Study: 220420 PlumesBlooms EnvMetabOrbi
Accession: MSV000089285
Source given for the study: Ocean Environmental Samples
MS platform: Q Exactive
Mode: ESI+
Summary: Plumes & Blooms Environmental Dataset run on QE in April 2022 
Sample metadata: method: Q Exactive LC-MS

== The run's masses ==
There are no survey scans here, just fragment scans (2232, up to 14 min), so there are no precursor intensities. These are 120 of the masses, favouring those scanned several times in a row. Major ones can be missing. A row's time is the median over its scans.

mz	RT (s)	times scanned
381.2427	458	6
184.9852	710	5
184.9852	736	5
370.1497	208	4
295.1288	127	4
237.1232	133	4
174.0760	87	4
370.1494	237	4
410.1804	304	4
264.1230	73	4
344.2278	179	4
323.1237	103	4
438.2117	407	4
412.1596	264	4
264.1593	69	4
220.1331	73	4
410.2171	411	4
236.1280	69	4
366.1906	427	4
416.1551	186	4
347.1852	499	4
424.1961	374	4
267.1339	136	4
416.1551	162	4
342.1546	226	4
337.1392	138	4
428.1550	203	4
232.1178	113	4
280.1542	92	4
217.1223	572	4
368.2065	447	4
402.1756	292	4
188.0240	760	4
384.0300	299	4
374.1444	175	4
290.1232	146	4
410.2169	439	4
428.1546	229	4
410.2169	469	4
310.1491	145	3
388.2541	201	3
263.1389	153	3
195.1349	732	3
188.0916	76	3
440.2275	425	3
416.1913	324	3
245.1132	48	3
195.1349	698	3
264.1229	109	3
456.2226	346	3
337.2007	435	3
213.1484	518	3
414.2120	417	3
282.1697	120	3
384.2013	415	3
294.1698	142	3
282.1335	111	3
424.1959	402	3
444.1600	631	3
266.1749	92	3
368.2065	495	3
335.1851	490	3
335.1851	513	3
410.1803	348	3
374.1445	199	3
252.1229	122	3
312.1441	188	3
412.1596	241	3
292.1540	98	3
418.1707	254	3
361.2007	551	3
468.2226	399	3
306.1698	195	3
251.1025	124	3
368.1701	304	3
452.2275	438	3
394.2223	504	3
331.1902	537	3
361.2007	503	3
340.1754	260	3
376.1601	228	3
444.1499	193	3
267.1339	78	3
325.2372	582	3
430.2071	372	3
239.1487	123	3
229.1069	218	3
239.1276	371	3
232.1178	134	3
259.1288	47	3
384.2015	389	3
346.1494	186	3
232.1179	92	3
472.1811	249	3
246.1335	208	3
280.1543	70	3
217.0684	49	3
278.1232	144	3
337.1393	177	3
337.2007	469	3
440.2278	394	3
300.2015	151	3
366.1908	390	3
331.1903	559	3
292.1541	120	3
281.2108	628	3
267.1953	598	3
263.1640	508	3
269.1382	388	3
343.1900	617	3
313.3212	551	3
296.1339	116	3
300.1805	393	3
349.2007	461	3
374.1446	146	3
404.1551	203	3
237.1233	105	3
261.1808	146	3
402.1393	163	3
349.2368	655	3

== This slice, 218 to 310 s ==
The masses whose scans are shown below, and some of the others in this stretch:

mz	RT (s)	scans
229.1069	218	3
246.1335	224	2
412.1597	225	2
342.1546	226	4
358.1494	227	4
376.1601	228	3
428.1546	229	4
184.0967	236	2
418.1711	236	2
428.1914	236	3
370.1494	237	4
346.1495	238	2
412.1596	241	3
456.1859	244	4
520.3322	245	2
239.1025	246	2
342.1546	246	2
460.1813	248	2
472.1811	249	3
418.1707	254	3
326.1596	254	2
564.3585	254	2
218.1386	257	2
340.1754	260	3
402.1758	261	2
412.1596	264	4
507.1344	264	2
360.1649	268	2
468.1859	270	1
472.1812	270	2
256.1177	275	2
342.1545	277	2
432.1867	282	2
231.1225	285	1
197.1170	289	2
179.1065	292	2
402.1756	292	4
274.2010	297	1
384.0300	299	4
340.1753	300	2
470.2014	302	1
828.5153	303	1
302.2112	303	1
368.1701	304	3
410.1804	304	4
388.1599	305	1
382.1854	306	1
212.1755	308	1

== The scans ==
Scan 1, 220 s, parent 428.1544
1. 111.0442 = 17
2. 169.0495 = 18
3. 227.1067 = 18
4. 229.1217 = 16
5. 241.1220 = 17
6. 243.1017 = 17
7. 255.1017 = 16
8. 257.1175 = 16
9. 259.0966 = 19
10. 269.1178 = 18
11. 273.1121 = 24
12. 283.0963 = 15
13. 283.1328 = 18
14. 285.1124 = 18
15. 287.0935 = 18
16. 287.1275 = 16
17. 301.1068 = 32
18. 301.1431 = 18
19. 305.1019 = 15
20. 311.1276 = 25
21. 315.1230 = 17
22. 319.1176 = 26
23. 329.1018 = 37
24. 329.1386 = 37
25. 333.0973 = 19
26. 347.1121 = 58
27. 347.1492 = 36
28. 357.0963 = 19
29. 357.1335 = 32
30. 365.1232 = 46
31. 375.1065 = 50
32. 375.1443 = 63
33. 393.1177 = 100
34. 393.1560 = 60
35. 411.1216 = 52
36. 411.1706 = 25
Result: Precursor loses H2O + NH3 to 393.1177. Ion C19H26NO10+, likely [M+NH4]+ of C19H22O10; structure open. Confidence 0.88.

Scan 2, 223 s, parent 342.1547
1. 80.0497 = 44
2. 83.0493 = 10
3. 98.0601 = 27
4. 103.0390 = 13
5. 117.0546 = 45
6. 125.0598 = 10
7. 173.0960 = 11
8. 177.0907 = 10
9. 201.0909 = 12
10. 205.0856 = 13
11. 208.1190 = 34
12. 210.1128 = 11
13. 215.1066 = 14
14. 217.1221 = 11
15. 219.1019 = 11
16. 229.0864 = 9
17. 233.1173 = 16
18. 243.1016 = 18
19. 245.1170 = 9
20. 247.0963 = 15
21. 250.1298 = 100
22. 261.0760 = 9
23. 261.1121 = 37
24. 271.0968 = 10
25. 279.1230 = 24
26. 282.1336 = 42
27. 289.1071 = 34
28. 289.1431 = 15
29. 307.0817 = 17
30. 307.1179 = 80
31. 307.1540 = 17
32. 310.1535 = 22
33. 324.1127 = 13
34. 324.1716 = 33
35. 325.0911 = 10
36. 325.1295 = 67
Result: Precursor loses NH3 to 325.1295, H2O + NH3 to 307.1179, C2H4O2 to 282.1336, C5H8O4 to 210.1128. The ion is C16H24NO7+. Confidence 1.00.

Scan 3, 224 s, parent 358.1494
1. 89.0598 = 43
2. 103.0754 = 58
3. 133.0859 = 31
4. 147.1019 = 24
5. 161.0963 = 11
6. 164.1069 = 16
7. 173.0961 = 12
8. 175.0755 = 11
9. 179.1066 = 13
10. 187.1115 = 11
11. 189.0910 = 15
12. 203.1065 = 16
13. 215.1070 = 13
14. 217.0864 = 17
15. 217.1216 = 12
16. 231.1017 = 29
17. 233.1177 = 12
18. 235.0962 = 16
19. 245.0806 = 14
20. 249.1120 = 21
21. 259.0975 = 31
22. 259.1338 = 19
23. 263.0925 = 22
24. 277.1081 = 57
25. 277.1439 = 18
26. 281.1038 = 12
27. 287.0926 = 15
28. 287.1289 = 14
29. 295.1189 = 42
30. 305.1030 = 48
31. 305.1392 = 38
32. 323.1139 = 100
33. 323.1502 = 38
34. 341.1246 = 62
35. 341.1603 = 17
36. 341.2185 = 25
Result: Ion C16H24NO8+, likely [M+NH4]+ of C16H20O8; structure open.

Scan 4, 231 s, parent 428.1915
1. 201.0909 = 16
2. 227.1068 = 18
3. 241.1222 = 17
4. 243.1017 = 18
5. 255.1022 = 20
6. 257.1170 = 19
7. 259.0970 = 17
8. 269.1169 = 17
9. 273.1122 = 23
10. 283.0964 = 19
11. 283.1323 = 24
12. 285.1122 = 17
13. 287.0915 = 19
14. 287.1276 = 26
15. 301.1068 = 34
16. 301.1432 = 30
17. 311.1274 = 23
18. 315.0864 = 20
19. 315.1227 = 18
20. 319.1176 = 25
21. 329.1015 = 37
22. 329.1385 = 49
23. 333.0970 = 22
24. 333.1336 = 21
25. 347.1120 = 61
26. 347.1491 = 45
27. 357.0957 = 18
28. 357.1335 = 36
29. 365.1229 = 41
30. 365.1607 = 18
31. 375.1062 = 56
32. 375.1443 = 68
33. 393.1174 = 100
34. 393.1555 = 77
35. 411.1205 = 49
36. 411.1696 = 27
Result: Precursor loses H2O + NH3 to 393.1555. Fragments: 393.1555 C20H25O8+, 375.1443 C20H23O7+, 365.1229 C18H21O8+, 347.1491 C19H23O6+, 347.1120 C18H19O7+, 329.1385 C19H21O5+. Ion C20H30NO9+, likely [M+NH4]+ of C20H26O9; structure open. Confidence 0.96.

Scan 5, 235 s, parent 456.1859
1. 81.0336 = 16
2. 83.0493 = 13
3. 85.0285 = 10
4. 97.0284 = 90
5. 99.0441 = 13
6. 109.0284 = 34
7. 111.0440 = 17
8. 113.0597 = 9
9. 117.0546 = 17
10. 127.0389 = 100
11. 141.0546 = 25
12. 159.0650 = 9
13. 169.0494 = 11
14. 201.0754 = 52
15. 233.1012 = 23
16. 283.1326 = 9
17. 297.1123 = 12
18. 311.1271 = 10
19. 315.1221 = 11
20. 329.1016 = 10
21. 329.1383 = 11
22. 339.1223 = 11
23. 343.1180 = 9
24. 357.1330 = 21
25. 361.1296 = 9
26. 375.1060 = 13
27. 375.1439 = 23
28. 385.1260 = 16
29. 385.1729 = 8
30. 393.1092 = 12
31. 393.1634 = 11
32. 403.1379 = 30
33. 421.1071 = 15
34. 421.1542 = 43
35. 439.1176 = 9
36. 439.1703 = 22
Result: Ion formula probably C21H30NO10+. Confidence 0.81.
Structure candidates for C21H26O10 [M+NH4]+, most likely first: CC(=O)OCC1OC(Oc2ccc(C)cc2)C(OC(C)=O)C(OC(C)=O)C1OC(C)=O 4% | CC(=O)OCC1OC(OCc2ccccc2)C(OC(C)=O)C(OC(C)=O)C1OC(C)=O 3% | CC(=O)OCC1OC(Oc2ccccc2C)C(OC(C)=O)C(OC(C)=O)C1OC(C)=O 3% | CC(=O)OCC1OC(OC(C)=O)C(OCc2ccccc2)C(OC(C)=O)C1OC(C)=O 3% | other 87%

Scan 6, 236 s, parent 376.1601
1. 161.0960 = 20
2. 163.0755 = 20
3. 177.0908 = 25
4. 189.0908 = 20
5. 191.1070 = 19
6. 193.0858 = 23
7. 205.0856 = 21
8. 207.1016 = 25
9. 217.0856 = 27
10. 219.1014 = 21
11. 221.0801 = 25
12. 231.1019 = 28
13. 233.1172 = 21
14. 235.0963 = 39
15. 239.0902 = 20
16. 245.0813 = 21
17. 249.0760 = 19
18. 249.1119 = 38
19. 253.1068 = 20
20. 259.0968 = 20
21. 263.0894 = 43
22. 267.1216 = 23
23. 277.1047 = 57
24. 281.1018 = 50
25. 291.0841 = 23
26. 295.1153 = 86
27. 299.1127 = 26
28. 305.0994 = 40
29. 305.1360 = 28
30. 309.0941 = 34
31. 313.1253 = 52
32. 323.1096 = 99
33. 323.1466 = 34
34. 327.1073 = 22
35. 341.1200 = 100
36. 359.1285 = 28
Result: The ion is C16H26NO9+. This scan alone may not settle the call.

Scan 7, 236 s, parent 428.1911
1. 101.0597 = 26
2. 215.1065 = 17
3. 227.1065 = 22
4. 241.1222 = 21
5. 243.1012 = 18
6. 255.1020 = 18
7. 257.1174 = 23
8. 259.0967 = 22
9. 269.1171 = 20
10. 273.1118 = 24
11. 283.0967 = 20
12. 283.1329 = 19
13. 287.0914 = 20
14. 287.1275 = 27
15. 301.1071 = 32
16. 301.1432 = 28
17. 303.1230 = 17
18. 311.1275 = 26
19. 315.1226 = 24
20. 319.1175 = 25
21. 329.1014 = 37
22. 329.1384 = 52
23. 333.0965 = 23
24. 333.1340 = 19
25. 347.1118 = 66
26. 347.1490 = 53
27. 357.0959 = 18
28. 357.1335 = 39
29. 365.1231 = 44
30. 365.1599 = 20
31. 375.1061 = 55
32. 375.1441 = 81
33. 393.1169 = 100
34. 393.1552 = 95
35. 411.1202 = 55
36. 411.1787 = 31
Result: Precursor loses H2O + NH3 to 393.1552. Fragments: 393.1552 C20H25O8+, 375.1441 C20H23O7+, 347.1490 C19H23O6+, 347.1118 C18H19O7+. Ion C20H30NO9+, likely [M+NH4]+ of C20H26O9; structure open. Confidence 0.95.

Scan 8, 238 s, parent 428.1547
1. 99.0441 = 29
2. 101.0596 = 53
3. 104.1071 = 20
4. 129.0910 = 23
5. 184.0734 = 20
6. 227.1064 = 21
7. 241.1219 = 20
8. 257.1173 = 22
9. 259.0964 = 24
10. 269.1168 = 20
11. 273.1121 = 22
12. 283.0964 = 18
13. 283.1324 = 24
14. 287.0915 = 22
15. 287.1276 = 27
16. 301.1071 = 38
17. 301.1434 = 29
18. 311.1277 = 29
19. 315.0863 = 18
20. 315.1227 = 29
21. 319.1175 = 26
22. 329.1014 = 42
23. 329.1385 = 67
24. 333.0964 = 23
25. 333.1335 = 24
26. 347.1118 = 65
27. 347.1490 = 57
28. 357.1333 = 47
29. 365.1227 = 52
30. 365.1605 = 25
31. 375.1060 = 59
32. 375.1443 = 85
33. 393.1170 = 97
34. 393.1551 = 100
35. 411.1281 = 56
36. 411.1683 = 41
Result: Precursor loses NH3 to 411.1281, H2O + NH3 to 393.1170. The ion is C19H26NO10+. Confidence 0.99.

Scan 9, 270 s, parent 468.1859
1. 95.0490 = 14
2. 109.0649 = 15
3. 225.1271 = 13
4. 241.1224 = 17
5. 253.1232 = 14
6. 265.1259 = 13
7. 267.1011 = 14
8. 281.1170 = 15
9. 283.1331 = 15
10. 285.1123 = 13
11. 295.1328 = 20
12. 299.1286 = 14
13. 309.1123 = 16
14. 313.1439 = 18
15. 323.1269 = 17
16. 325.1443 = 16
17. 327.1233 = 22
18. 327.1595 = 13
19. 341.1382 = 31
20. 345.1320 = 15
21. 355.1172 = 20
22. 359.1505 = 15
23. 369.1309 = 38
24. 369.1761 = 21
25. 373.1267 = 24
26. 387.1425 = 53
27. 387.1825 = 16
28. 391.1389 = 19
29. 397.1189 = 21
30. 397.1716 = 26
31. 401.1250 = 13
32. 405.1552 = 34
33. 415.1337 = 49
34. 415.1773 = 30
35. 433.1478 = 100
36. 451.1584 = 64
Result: Assigned ions: 451.1584 C22H27O10+, 405.1552 C21H25O8+, 341.1382 C20H21O5+, 327.1233 C19H19O5+. Ion formula probably C22H30NO10+. Confidence 0.65.

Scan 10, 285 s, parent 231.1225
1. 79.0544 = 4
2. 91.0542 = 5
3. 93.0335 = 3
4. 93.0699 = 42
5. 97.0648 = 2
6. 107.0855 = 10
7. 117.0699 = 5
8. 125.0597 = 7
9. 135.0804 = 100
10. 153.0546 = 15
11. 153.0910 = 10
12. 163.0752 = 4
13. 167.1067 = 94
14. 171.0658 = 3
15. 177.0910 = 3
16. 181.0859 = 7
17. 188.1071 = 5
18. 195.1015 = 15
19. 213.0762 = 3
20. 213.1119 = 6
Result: Fragment formulas: 195.1015 C11H15O3+, 167.1067 C10H15O2+, 135.0804 C9H11O+, 93.0699 C7H9+. Ion C11H19O5+, likely [M+H]+ of C11H18O5; structure open. Confidence 0.95.

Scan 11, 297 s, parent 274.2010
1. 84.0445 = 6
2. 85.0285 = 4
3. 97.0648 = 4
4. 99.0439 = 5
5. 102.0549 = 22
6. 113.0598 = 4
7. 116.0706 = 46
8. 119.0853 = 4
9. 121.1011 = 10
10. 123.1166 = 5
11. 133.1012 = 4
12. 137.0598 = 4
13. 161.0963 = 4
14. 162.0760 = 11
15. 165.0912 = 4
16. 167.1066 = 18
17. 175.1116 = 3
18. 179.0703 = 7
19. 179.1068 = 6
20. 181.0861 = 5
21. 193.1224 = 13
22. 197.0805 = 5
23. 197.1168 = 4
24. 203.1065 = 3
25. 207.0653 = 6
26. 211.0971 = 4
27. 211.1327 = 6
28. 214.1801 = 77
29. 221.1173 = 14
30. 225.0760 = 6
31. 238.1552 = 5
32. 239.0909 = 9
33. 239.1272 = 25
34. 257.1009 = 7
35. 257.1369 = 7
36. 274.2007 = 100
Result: Precursor loses C2H4O2 to 214.1801. Peaks explained: 214.1801 C12H24NO2+, 193.1224 C12H17O2+, 116.0706 C5H10NO2+, 102.0549 C4H8NO2+. [M+H]+ of C14H27NO4; a weak lead is CCCCCC(CC)NC(C(=O)O)C(C)OC(C)=O or something close to it. Confidence 0.53.
Structure candidates for C14H27NO4 [M+H]+, most likely first: CCCCCC(CC)NC(C(=O)O)C(C)OC(C)=O 14% | 3-[2-carboxyethyl(octyl)amino]propanoic acid, CCCCCCCCN(CCC(=O)O)CCC(=O)O 4% | other 82%

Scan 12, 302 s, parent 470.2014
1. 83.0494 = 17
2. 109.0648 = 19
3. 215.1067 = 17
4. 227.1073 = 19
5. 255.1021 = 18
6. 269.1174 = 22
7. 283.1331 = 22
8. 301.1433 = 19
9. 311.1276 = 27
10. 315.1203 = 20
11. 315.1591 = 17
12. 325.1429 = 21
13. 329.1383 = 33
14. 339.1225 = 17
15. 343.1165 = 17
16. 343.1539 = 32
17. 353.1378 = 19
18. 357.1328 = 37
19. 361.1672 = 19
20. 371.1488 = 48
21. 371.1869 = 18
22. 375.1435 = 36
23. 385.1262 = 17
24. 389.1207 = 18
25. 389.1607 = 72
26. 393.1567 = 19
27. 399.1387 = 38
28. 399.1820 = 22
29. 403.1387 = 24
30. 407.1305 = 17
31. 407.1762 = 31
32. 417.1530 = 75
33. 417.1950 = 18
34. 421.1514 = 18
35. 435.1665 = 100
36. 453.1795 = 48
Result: Ion C22H32NO10+, likely [M+NH4]+ of C22H28O10; structure open. Confidence 0.95.

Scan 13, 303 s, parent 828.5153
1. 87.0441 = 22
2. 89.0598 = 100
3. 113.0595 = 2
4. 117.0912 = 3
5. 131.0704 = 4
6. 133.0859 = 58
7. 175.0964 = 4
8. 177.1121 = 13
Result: [M+NH4]+ of C36H74O19; best candidate, uncertain: OCCOCCOCCOCCOCCOCCOCCOCCOCCOCCOCCOCCOCCOCCOCCOCCOCCOCCO. Confidence 0.70. Likely class: Organooxygen compounds.
Structure candidates for C36H74O19 [M+NH4]+, most likely first: OCCOCCOCCOCCOCCOCCOCCOCCOCCOCCOCCOCCOCCOCCOCCOCCOCCOCCO 70% | other 30%

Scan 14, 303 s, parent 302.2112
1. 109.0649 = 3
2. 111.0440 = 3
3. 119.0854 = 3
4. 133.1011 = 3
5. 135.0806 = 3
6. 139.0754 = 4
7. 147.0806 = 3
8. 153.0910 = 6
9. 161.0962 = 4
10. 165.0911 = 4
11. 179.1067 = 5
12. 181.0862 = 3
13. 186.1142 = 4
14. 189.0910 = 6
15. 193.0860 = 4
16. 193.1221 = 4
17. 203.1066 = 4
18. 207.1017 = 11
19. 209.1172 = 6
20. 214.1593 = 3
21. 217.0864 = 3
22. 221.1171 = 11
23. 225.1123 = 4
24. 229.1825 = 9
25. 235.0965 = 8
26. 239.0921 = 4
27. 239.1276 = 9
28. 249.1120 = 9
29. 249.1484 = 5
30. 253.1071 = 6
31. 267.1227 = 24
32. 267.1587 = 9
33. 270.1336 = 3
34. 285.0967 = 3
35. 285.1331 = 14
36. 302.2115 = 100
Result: Low-mass fragments fit 165.0911 C10H13O2+, 153.0910 C9H13O2+, 139.0754 C8H11O2+, 135.0806 C9H11O+, 133.1011 C10H13+.

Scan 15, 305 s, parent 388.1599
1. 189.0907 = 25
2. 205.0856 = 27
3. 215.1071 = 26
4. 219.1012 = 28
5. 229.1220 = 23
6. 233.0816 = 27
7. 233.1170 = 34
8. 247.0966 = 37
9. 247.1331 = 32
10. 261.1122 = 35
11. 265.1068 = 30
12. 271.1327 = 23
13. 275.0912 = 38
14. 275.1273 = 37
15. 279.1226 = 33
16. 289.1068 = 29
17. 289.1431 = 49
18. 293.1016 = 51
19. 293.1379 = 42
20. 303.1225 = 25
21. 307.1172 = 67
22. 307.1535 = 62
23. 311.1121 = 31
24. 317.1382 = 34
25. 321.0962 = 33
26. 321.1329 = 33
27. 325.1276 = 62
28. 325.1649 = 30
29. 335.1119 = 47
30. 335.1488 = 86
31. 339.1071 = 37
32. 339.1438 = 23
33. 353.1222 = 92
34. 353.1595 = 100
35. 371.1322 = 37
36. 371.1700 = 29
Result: Precursor loses H2O + NH3 to 353.1222. Assigned product ions: 353.1222 C17H21O8+, 307.1172 C16H19O6+. Ion C17H26NO9+, likely [M+NH4]+ of C17H22O9; structure open. Confidence 0.98. Likely class: Prenol lipids.

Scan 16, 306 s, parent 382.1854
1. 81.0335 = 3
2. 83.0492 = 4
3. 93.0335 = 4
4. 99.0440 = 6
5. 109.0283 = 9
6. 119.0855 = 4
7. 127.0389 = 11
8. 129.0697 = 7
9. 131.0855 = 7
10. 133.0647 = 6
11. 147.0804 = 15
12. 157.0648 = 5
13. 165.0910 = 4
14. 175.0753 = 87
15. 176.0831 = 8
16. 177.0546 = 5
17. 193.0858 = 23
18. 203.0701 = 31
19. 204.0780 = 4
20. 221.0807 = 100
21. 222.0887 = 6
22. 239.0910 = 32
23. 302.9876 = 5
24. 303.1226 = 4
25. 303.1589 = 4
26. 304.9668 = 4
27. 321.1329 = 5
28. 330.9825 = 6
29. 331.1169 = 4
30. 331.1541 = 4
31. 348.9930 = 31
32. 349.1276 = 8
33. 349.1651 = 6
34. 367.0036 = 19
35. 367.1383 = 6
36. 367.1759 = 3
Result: Fragments: 239.0910 C12H15O5+, 221.0807 C12H13O4+, 175.0753 C11H11O2+. Ion C19H28NO7+, likely [M+NH4]+ of C19H24O7; structure open. Confidence 0.83.

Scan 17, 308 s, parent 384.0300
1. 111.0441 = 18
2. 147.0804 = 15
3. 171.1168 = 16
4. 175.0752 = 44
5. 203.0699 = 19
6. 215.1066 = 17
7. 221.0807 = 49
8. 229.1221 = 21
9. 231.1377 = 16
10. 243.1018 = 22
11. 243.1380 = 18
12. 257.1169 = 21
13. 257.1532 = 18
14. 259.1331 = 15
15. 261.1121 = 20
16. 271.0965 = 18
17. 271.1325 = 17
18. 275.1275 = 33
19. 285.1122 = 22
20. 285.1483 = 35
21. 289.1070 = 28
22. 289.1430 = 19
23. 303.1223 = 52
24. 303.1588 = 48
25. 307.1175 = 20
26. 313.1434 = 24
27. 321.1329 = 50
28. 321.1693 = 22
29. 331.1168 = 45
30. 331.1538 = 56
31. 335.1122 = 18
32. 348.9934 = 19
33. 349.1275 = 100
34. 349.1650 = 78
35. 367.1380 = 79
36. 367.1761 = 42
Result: Precursor loses H2O + NH3 to 348.9934. Low-mass fragments fit 171.1168 C13H15+, 111.0441 C6H7O2+.

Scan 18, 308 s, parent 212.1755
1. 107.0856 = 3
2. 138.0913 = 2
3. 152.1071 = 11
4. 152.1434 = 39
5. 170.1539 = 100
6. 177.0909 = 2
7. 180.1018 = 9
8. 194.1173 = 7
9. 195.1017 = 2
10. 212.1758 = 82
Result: Assigned ions: 170.1539 C10H20NO+, 152.1434 C10H18N+, 152.1071 C9H14NO+. Ion C11H22N3O+, likely [M+H]+ of C11H21N3O; structure open. Confidence 0.80.

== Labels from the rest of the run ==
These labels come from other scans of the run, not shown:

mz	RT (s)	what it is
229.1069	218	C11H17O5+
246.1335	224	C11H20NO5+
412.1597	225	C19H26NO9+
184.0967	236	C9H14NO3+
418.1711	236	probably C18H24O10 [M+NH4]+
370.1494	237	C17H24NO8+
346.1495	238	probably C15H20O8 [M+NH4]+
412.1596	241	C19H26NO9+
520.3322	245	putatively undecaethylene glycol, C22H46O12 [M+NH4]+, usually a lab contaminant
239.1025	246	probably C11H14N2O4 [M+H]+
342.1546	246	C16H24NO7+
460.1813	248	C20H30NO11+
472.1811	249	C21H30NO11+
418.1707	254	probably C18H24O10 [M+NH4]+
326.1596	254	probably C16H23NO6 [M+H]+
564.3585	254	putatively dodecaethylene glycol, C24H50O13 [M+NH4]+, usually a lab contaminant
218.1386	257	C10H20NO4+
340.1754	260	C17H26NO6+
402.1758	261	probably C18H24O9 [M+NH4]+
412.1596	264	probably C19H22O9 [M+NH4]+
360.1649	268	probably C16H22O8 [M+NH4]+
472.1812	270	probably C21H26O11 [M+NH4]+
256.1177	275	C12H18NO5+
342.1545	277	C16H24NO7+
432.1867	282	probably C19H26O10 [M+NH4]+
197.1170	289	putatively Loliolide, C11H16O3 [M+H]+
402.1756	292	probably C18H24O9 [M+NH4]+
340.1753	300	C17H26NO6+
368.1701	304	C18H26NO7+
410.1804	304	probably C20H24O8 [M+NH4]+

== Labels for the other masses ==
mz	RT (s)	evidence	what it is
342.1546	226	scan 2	C16H24NO7+
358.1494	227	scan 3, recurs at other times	probably C16H20O8 [M+NH4]+ (perhaps background, or a peak's tail)
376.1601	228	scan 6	probably C16H26NO9+
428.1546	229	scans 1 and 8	probably C19H22O10 [M+NH4]+
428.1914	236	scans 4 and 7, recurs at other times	probably C20H26O9 [M+NH4]+ (perhaps background, or a peak's tail)
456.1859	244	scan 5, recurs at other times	tentatively C21H30NO10+ (perhaps background, or a peak's tail)
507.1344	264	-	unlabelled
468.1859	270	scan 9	tentatively C22H30NO10+
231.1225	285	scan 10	probably C11H18O5 [M+H]+
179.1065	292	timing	probably [M+H-H2O]+ of the molecule that gives 197.1170 (putatively Loliolide)
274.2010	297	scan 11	tentatively CCCCCC(CC)NC(C(=O)O)C(C)OC(C)=O or an isomer, C14H27NO4 [M+H]+
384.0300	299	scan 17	unlabelled
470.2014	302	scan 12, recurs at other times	probably C22H28O10 [M+NH4]+ (perhaps background, or a peak's tail)
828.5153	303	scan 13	tentatively OCCOCCOCCOCCOCCOCCOCCOCCOCCOCCOCCOCCOCCOCCOCCOCCOCCOCCO, C36H74O19 [M+NH4]+, usually a lab contaminant
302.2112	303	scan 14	unlabelled
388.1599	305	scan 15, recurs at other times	probably C17H22O9 [M+NH4]+ (perhaps background, or a peak's tail)
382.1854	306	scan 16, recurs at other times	probably C19H24O7 [M+NH4]+ (perhaps background, or a peak's tail)
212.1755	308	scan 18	probably C11H21N3O [M+H]+

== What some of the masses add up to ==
- At 289 s, 2 masses probably come from one molecule, putatively Loliolide (C11H16O3): 197.1170 [M+H]+ and 179.1065 [M+H-H2O]+.